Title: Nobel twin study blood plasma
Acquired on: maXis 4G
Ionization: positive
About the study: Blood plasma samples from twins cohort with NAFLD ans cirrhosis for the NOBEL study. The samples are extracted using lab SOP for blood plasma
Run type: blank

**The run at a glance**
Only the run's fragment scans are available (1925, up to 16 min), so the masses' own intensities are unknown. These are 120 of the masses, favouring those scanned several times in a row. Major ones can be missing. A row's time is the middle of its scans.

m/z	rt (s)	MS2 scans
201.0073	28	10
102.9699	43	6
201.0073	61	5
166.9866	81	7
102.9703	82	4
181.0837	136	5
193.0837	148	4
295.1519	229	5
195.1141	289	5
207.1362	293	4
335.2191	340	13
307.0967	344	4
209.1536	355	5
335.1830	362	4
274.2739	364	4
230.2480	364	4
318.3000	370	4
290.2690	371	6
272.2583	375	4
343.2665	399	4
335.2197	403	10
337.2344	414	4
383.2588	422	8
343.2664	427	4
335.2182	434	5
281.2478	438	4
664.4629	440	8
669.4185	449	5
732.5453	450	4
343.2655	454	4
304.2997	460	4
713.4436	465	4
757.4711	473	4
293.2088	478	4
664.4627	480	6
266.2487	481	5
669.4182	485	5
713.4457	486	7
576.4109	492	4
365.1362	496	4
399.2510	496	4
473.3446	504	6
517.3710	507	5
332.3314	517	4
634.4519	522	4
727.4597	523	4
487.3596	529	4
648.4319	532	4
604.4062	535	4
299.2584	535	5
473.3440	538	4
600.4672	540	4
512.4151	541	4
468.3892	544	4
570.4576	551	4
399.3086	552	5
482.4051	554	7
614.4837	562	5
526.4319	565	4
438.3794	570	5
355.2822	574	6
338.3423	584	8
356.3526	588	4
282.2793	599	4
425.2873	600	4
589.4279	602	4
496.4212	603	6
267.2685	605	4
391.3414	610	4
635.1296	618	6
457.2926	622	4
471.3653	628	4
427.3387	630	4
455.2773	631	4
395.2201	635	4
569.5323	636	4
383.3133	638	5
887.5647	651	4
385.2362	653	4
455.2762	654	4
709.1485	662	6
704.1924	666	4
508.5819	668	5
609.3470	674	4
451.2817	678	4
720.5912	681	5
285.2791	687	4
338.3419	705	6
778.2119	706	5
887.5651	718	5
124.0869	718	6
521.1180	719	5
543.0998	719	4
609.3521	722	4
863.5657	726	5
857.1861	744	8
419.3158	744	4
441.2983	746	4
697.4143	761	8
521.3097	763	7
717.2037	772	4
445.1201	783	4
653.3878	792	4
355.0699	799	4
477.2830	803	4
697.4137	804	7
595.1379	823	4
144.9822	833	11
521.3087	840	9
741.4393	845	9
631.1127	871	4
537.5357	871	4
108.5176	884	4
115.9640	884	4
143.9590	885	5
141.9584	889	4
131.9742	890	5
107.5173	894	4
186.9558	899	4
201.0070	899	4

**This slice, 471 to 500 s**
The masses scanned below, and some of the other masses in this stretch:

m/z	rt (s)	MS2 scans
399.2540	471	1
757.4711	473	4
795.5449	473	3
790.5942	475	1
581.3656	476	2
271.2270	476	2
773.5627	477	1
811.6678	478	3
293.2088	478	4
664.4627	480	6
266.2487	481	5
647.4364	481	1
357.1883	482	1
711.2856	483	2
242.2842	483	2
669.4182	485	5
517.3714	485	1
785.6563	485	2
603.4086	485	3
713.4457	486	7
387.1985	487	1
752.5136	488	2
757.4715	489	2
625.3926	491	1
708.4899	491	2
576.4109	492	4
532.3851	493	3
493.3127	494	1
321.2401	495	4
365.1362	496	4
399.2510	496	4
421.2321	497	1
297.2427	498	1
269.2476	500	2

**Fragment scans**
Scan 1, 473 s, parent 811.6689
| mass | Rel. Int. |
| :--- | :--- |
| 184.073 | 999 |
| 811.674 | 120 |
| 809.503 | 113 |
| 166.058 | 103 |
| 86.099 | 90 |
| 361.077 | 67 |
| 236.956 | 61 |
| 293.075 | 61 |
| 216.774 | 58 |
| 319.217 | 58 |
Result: Level 3: SM 42:3;O2 | C47H91N2O6P | [M+H]+. Only the total of carbons and double bonds is known.
Peak assignments:
m/z 184.073 C5H15NO4P+
m/z 319.217 C22H27N2+
m/z 811.674 C47H92N2O6P+ (precursor)

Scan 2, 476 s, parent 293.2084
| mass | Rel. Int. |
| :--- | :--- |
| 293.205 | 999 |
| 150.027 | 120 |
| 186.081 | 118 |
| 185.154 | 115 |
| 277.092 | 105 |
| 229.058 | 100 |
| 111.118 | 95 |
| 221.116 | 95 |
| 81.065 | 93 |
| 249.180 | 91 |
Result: No formula scored well. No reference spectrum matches.

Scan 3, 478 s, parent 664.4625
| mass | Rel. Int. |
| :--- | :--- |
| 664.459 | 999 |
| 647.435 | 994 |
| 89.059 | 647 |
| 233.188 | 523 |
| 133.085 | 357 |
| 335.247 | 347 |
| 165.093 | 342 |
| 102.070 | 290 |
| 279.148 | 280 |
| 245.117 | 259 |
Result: Precursor loses NH3 to 647.435. Fragments with one fitting formula: 89.059 C4H9O2+. No formula scored well. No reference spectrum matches.

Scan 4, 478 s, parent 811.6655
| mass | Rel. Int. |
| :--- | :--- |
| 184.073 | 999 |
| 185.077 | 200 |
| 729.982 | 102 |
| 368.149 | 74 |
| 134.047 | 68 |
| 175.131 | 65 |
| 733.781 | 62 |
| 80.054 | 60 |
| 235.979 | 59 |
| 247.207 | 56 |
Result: Level 3: SM 42:3;O2 | C47H91N2O6P | [M+H]+.
Peak assignments:
m/z 184.073 C5H15NO4P+
m/z 247.207 C17H27O+

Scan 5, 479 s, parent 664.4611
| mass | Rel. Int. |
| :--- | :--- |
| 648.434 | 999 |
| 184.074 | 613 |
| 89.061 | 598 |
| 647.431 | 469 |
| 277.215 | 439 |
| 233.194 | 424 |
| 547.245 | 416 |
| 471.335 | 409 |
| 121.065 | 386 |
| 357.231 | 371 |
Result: No formula scored well. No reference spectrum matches.

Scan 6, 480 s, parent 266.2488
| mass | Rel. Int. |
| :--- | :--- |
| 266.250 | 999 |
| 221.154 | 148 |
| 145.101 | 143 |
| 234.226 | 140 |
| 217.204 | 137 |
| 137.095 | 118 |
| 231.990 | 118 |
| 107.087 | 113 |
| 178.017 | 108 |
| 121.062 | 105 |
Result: Ion formula probably C17H32NO+. A better scan would help confirm this.

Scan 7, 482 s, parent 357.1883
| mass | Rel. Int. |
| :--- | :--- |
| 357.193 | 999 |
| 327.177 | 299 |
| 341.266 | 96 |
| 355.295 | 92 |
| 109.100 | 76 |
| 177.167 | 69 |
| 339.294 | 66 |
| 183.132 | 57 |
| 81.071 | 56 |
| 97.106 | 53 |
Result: Precursor loses CH2O to 327.177. No formula scored well. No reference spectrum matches.

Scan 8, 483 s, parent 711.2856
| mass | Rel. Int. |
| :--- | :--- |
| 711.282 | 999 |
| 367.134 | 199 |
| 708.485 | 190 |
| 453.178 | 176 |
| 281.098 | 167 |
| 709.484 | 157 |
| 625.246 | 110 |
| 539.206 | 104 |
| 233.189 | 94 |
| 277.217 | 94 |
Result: No formula scored well. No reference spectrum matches.

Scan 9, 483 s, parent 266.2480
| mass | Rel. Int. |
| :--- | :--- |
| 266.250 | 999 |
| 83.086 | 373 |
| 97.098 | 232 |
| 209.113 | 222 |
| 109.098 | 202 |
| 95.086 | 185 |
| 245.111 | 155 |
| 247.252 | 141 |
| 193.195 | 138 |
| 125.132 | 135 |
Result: Fragments with one fitting formula: 125.132 C9H17+, 95.086 C7H11+, 83.086 C6H11+. No formula scored well. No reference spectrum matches.

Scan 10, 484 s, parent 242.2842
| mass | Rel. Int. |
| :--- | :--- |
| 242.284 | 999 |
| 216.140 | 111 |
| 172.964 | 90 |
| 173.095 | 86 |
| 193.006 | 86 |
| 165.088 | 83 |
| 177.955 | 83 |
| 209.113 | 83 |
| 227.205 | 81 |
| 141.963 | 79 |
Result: Ion formula probably C16H36N+.

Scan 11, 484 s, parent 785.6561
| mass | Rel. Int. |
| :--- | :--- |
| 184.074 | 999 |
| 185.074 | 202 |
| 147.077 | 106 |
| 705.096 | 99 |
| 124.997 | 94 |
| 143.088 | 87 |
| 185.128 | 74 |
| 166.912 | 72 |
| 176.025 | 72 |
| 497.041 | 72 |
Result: SM 40:2;O2, C45H89N2O6P, [M+H]+; sphingomyelin by its class-specific fragments.
Peak assignments:
m/z 147.077 C5H11N2O3+
m/z 184.074 C5H15NO4P+
m/z 185.128 C9H17N2O2+

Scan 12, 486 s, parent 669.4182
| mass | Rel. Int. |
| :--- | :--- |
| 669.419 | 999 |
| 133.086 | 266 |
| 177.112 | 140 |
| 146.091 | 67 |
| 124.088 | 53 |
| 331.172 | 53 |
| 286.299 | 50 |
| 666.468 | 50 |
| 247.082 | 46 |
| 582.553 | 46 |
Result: Ion formula probably C34H62NaO11+.

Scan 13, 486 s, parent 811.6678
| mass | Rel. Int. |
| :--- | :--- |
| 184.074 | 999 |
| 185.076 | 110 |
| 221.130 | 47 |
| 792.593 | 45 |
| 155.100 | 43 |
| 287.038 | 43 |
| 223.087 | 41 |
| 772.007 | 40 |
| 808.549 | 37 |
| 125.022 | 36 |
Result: Lipid: SM 42:3;O2 (C47H91N2O6P, [M+H]+).
Peak assignments:
m/z 184.074 C5H15NO4P+
m/z 221.130 C10H22O3P+
m/z 223.087 C14H11N2O+

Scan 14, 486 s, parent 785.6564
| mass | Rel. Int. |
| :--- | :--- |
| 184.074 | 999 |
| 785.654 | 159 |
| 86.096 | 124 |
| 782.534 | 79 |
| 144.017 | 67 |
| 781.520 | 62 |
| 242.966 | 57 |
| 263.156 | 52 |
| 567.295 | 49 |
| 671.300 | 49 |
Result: Fragments are those of a sphingomyelin. Mass fits SM 40:2;O2, C45H89N2O6P, as [M+H]+.
Peak assignments:
m/z 86.096 C5H12N+
m/z 184.074 C5H15NO4P+
m/z 785.654 C45H90N2O6P+ (precursor)

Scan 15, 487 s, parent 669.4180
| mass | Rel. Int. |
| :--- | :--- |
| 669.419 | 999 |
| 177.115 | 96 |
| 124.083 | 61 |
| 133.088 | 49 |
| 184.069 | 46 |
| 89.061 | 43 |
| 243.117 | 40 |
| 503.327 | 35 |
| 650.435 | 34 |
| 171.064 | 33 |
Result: No formula scored well. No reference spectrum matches.

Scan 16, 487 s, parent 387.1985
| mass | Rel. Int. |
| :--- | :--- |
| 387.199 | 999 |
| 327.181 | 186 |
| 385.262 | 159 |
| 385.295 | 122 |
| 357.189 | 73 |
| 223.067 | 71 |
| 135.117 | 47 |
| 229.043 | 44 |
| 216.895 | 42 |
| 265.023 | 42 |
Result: Precursor loses CH2O to 357.189. Fragments with one fitting formula: 135.117 C10H15+. No formula scored well. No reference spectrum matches.

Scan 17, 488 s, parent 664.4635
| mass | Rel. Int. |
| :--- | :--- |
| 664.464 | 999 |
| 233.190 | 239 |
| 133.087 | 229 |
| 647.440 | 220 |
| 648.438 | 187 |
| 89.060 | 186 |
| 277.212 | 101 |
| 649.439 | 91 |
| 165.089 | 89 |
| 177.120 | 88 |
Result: Ion formula probably C34H66NO11+. This spectrum alone may not be enough to confirm it.

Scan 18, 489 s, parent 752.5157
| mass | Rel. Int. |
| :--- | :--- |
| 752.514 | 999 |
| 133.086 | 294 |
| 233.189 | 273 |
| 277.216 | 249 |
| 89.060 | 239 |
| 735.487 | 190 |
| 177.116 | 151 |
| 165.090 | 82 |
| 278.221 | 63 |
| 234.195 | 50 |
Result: Ion formula probably C38H74NO13+.
Peak assignments:
m/z 89.060 C4H9O2+
m/z 133.086 C6H13O3+
m/z 165.090 C10H13O2+
m/z 177.116 C11H15NO+•
m/z 233.189 C16H25O+
m/z 277.216 C18H29O2+
m/z 735.487 C38H71O13+ loss of NH3
m/z 752.514 C38H74NO13+ (precursor)

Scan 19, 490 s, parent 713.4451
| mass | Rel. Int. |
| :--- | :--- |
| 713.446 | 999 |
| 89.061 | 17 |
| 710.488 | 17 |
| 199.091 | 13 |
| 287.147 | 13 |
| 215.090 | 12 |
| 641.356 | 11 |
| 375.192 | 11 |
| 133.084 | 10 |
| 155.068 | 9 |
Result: Ion formula probably C36H66NaO12+.

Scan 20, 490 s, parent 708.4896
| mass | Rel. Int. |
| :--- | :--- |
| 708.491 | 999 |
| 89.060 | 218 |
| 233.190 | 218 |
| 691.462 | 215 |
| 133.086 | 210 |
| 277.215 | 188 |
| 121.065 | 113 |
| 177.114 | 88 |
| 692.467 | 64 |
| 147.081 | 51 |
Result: Ion formula probably C36H70NO12+.
Possible structures for C36H66O12 [M+NH4]+ (probability):
0.09 Octoxynol-11, CC(C)(C)CC(C)(C)c1ccc(OCCOCCOCCOCCOCCOCCOCCOCCOCCOCCOCCO)cc1
0.05 CCCCCCCCc1ccc(OCCOCCOCCOCCOCCOCCOCCOCCOCCOCCOCCO)cc1
0.86 none of these
Peak assignments:
m/z 89.060 C4H9O2+
m/z 121.065 C8H9O+
m/z 133.086 C6H13O3+
m/z 147.081 C10H11O+
m/z 177.114 C11H15NO+•
m/z 233.190 C16H25O+
m/z 277.215 C18H29O2+
m/z 691.462 C36H67O12+ loss of NH3
m/z 708.491 C36H70NO12+ (precursor)

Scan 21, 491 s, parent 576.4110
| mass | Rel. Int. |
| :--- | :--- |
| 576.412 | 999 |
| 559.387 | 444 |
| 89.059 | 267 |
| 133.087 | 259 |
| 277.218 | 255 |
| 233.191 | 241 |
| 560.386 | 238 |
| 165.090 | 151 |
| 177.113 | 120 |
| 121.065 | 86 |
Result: Ion formula C30H58NO9+; adduct and structure open. A better scan would help confirm this.

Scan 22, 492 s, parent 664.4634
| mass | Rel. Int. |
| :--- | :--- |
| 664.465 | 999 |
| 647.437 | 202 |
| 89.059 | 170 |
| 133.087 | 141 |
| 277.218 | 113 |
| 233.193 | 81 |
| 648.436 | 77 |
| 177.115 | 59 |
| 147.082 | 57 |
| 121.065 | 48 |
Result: Ion formula probably C34H66NO11+.
Peak assignments:
m/z 89.059 C4H9O2+
m/z 121.065 C8H9O+
m/z 133.087 C6H13O3+
m/z 177.115 C11H15NO+•
m/z 647.437 C34H63O11+ loss of NH3
m/z 664.465 C34H66NO11+ (precursor)

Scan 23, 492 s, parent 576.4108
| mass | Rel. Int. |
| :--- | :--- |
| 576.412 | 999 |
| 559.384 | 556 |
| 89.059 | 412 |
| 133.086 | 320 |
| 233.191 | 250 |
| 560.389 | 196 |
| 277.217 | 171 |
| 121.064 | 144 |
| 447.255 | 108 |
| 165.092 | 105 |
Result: [M+NH4]+ of C30H54O9; best candidate, uncertain: Anapoe-X-114, CC(C)(C)CC(C)(C)c1ccc(OCCOCCOCCOCCOCCOCCOCCOCCO)cc1.
Possible structures for C30H54O9 [M+NH4]+ (probability):
0.56 Anapoe-X-114, CC(C)(C)CC(C)(C)c1ccc(OCCOCCOCCOCCOCCOCCOCCOCCO)cc1
0.04 CCCCCCCCc1ccc(OCCOCCOCCOCCOCCOCCOCCOCCO)cc1
0.40 none of these
Peak assignments:
m/z 89.059 C4H9O2+
m/z 121.064 C8H9O+
m/z 133.086 C6H13O3+
m/z 233.191 C16H25O+
m/z 277.217 C18H29O2+
m/z 559.384 C30H55O9+ loss of NH3
m/z 576.412 C30H58NO9+ (precursor)

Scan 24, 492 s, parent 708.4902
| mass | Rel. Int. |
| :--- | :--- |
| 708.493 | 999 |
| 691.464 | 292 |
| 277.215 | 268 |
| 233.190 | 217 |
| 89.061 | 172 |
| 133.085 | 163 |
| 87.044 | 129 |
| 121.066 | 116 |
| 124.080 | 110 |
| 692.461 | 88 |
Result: Ion formula probably C36H70NO12+.
Peak assignments:
m/z 87.044 C4H7O2+
m/z 89.061 C4H9O2+
m/z 121.066 C8H9O+
m/z 133.085 C6H13O3+
m/z 233.190 C16H25O+
m/z 277.215 C18H29O2+
m/z 691.464 C36H67O12+ loss of NH3
m/z 692.461 C35H66NO12+ loss of CH4
m/z 708.493 C36H70NO12+ (precursor)

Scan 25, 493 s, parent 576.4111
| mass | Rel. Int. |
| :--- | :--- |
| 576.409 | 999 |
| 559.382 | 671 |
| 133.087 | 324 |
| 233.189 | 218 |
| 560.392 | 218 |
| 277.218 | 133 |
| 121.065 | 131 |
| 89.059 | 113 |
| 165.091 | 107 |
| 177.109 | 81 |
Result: [M+NH4]+ of C30H54O9; best candidate, uncertain: Anapoe-X-114, CC(C)(C)CC(C)(C)c1ccc(OCCOCCOCCOCCOCCOCCOCCOCCO)cc1.
Possible structures for C30H54O9 [M+NH4]+ (probability):
0.53 Anapoe-X-114, CC(C)(C)CC(C)(C)c1ccc(OCCOCCOCCOCCOCCOCCOCCOCCO)cc1
0.04 CCCCCCCCc1ccc(OCCOCCOCCOCCOCCOCCOCCOCCO)cc1
0.43 none of these
Peak assignments:
m/z 89.059 C4H9O2+
m/z 121.065 C8H9O+
m/z 165.091 C10H13O2+
m/z 233.189 C16H25O+
m/z 559.382 C30H55O9+ loss of NH3
m/z 576.409 C30H58NO9+ (precursor)

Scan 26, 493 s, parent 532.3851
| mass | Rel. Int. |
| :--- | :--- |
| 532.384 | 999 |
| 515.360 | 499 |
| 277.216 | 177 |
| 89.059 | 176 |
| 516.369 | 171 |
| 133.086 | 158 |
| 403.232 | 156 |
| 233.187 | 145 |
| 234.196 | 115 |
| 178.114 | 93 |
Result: Precursor loses NH3 to 515.360. Fragments with one fitting formula: 89.059 C4H9O2+. No formula scored well. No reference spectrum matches.

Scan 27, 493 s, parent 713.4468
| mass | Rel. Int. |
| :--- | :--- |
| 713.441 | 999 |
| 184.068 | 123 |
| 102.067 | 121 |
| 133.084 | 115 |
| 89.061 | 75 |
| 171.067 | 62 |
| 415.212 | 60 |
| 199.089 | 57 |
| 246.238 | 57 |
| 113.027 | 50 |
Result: Ion formula probably C36H66NaO12+. Another ion of the same compound would help confirm this.

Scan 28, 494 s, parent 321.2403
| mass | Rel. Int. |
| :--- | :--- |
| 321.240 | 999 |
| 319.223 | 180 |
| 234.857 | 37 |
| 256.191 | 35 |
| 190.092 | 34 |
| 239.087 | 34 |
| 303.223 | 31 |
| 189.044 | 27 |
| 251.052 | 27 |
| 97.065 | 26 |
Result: Ion formula probably C18H34NaO3+. Another ion of the same compound would help confirm this.

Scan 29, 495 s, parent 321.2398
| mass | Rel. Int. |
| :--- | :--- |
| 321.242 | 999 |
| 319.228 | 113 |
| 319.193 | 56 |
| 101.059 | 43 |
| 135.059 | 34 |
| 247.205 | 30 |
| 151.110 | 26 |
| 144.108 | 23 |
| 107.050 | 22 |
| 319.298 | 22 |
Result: Ion formula probably C18H34NaO3+. Another ion of the same compound would help confirm this.

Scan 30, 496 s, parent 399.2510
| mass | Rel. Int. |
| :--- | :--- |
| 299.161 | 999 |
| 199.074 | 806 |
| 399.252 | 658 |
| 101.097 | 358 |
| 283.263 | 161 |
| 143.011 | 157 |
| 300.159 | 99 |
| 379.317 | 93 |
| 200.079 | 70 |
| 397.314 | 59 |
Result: [M+H]+ of C18H39O7P; best candidate, uncertain: Tri(butoxyethyl)phosphate, CCCCOCCOP(=O)(OCCOCCCC)OCCOCCCC. A better scan would help confirm this.
Possible structures for C18H39O7P [M+H]+ (probability):
0.58 Tri(butoxyethyl)phosphate, CCCCOCCOP(=O)(OCCOCCCC)OCCOCCCC
0.04 tris[1-(2-methylpropoxy)ethyl] phosphate, CC(C)COC(C)OP(=O)(OC(C)OCC(C)C)OC(C)OCC(C)C
0.38 none of these
Peak assignments:
m/z 101.097 C6H13O+
m/z 143.011 C2H8O5P+
m/z 199.074 C6H16O5P+
m/z 299.161 C12H28O6P+
m/z 399.252 C18H40O7P+ (precursor)

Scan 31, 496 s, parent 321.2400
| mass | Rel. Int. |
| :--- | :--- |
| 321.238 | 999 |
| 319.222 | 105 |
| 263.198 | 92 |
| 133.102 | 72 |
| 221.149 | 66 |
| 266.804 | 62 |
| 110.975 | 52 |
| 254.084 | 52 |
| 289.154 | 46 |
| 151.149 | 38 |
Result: Ion formula probably C18H34NaO3+. Another ion of the same compound would help confirm this.

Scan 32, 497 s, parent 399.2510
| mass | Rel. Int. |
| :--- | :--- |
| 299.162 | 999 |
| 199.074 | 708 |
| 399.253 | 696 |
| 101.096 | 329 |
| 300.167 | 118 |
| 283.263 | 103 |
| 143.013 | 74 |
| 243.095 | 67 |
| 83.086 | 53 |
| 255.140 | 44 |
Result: Formula C18H39O7P, ion [M+H]+. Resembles Tri(butoxyethyl)phosphate (CCCCOCCOP(=O)(OCCOCCCC)OCCOCCCC) but not peak for peak; possibly an isomer.
Peak assignments:
m/z 83.086 C6H11+
m/z 101.096 C6H13O+
m/z 199.074 C6H16O5P+
m/z 299.162 C12H28O6P+
m/z 399.253 C18H40O7P+ (precursor)

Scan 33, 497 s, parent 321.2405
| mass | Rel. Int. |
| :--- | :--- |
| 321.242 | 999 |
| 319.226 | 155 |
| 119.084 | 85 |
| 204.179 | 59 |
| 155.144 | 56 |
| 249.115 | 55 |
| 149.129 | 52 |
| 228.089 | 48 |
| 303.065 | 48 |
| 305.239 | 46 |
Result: Ion formula probably C20H33O3+. Another ion of the same compound would help confirm this.

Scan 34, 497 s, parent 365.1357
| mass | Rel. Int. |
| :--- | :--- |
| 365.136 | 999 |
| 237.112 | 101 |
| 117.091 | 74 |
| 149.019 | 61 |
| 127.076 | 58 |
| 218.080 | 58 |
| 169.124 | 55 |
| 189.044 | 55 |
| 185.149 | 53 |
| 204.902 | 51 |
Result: Fragments with one fitting formula: 127.076 C7H11O2+, 117.091 C6H13O2+. No formula scored well. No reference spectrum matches.

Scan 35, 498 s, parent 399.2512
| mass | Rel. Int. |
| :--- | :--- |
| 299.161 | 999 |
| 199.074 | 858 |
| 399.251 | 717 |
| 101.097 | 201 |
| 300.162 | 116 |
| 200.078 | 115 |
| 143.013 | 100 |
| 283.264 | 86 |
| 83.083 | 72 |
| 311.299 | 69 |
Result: Likely Tri(butoxyethyl)phosphate, CCCCOCCOP(=O)(OCCOCCCC)OCCOCCCC (C18H39O7P, [M+H]+). A better scan would help confirm this.
Possible structures for C18H39O7P [M+H]+ (probability):
0.85 Tri(butoxyethyl)phosphate, CCCCOCCOP(=O)(OCCOCCCC)OCCOCCCC
0.03 tris[2-(2-methylpropoxy)ethyl] phosphate, CC(C)COCCOP(=O)(OCCOCC(C)C)OCCOCC(C)C
0.12 none of these
Peak assignments:
m/z 101.097 C6H13O+
m/z 299.161 C12H28O6P+
m/z 399.251 C18H40O7P+ (precursor)

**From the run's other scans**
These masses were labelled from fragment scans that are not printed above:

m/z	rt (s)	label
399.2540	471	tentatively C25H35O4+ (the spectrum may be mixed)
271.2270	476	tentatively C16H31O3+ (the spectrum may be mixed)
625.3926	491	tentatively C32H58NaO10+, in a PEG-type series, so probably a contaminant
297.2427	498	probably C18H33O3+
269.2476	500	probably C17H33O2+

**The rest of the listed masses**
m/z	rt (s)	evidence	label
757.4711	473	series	probably an ethoxylated polymer, in a series 44.026 Da apart in neutral mass
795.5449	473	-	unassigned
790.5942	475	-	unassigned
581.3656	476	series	probably an ethoxylated polymer, in a series 44.026 Da apart in neutral mass
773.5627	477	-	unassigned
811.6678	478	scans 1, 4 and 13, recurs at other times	SM 42:3;O2, C47H91N2O6P [M+H]+ (perhaps background, or a peak's tail)
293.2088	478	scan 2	unassigned
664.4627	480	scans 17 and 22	tentatively C34H66NO11+
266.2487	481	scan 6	tentatively C17H32NO+
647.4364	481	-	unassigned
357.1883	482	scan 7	unassigned
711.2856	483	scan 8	unassigned
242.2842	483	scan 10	tentatively C16H36N+
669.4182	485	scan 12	tentatively C34H62NaO11+, in a PEG-type series, so probably a contaminant
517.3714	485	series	probably an ethoxylated polymer, in a series 44.026 Da apart in neutral mass
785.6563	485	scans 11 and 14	SM 40:2;O2, C45H89N2O6P [M+H]+
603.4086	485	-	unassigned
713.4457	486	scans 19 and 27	tentatively C36H66NaO12+, in a PEG-type series, so probably a contaminant
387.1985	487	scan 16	unassigned
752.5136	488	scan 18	tentatively C38H74NO13+
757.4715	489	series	probably an ethoxylated polymer, in a series 44.026 Da apart in neutral mass
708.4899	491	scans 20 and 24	tentatively C36H70NO12+
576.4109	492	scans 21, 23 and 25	tentatively Anapoe-X-114, C30H54O9 [M+NH4]+, usually a lab contaminant
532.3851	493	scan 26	unassigned
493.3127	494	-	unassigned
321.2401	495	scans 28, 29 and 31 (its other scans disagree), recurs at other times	tentatively C18H34NaO3+ (perhaps background, or a peak's tail)
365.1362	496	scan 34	unassigned
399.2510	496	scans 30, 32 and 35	likely Tri(butoxyethyl)phosphate, C18H39O7P [M+H]+, usually a lab contaminant
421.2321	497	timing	probably [M+Na]+ of the molecule that gives 399.2510 (likely Tri(butoxyethyl)phosphate), usually a lab contaminant

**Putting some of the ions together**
- At 496 s, 2 masses probably come from one molecule, likely Tri(butoxyethyl)phosphate (C18H39O7P), usually a lab contaminant: 399.2510 [M+H]+ and 421.2321 [M+Na]+.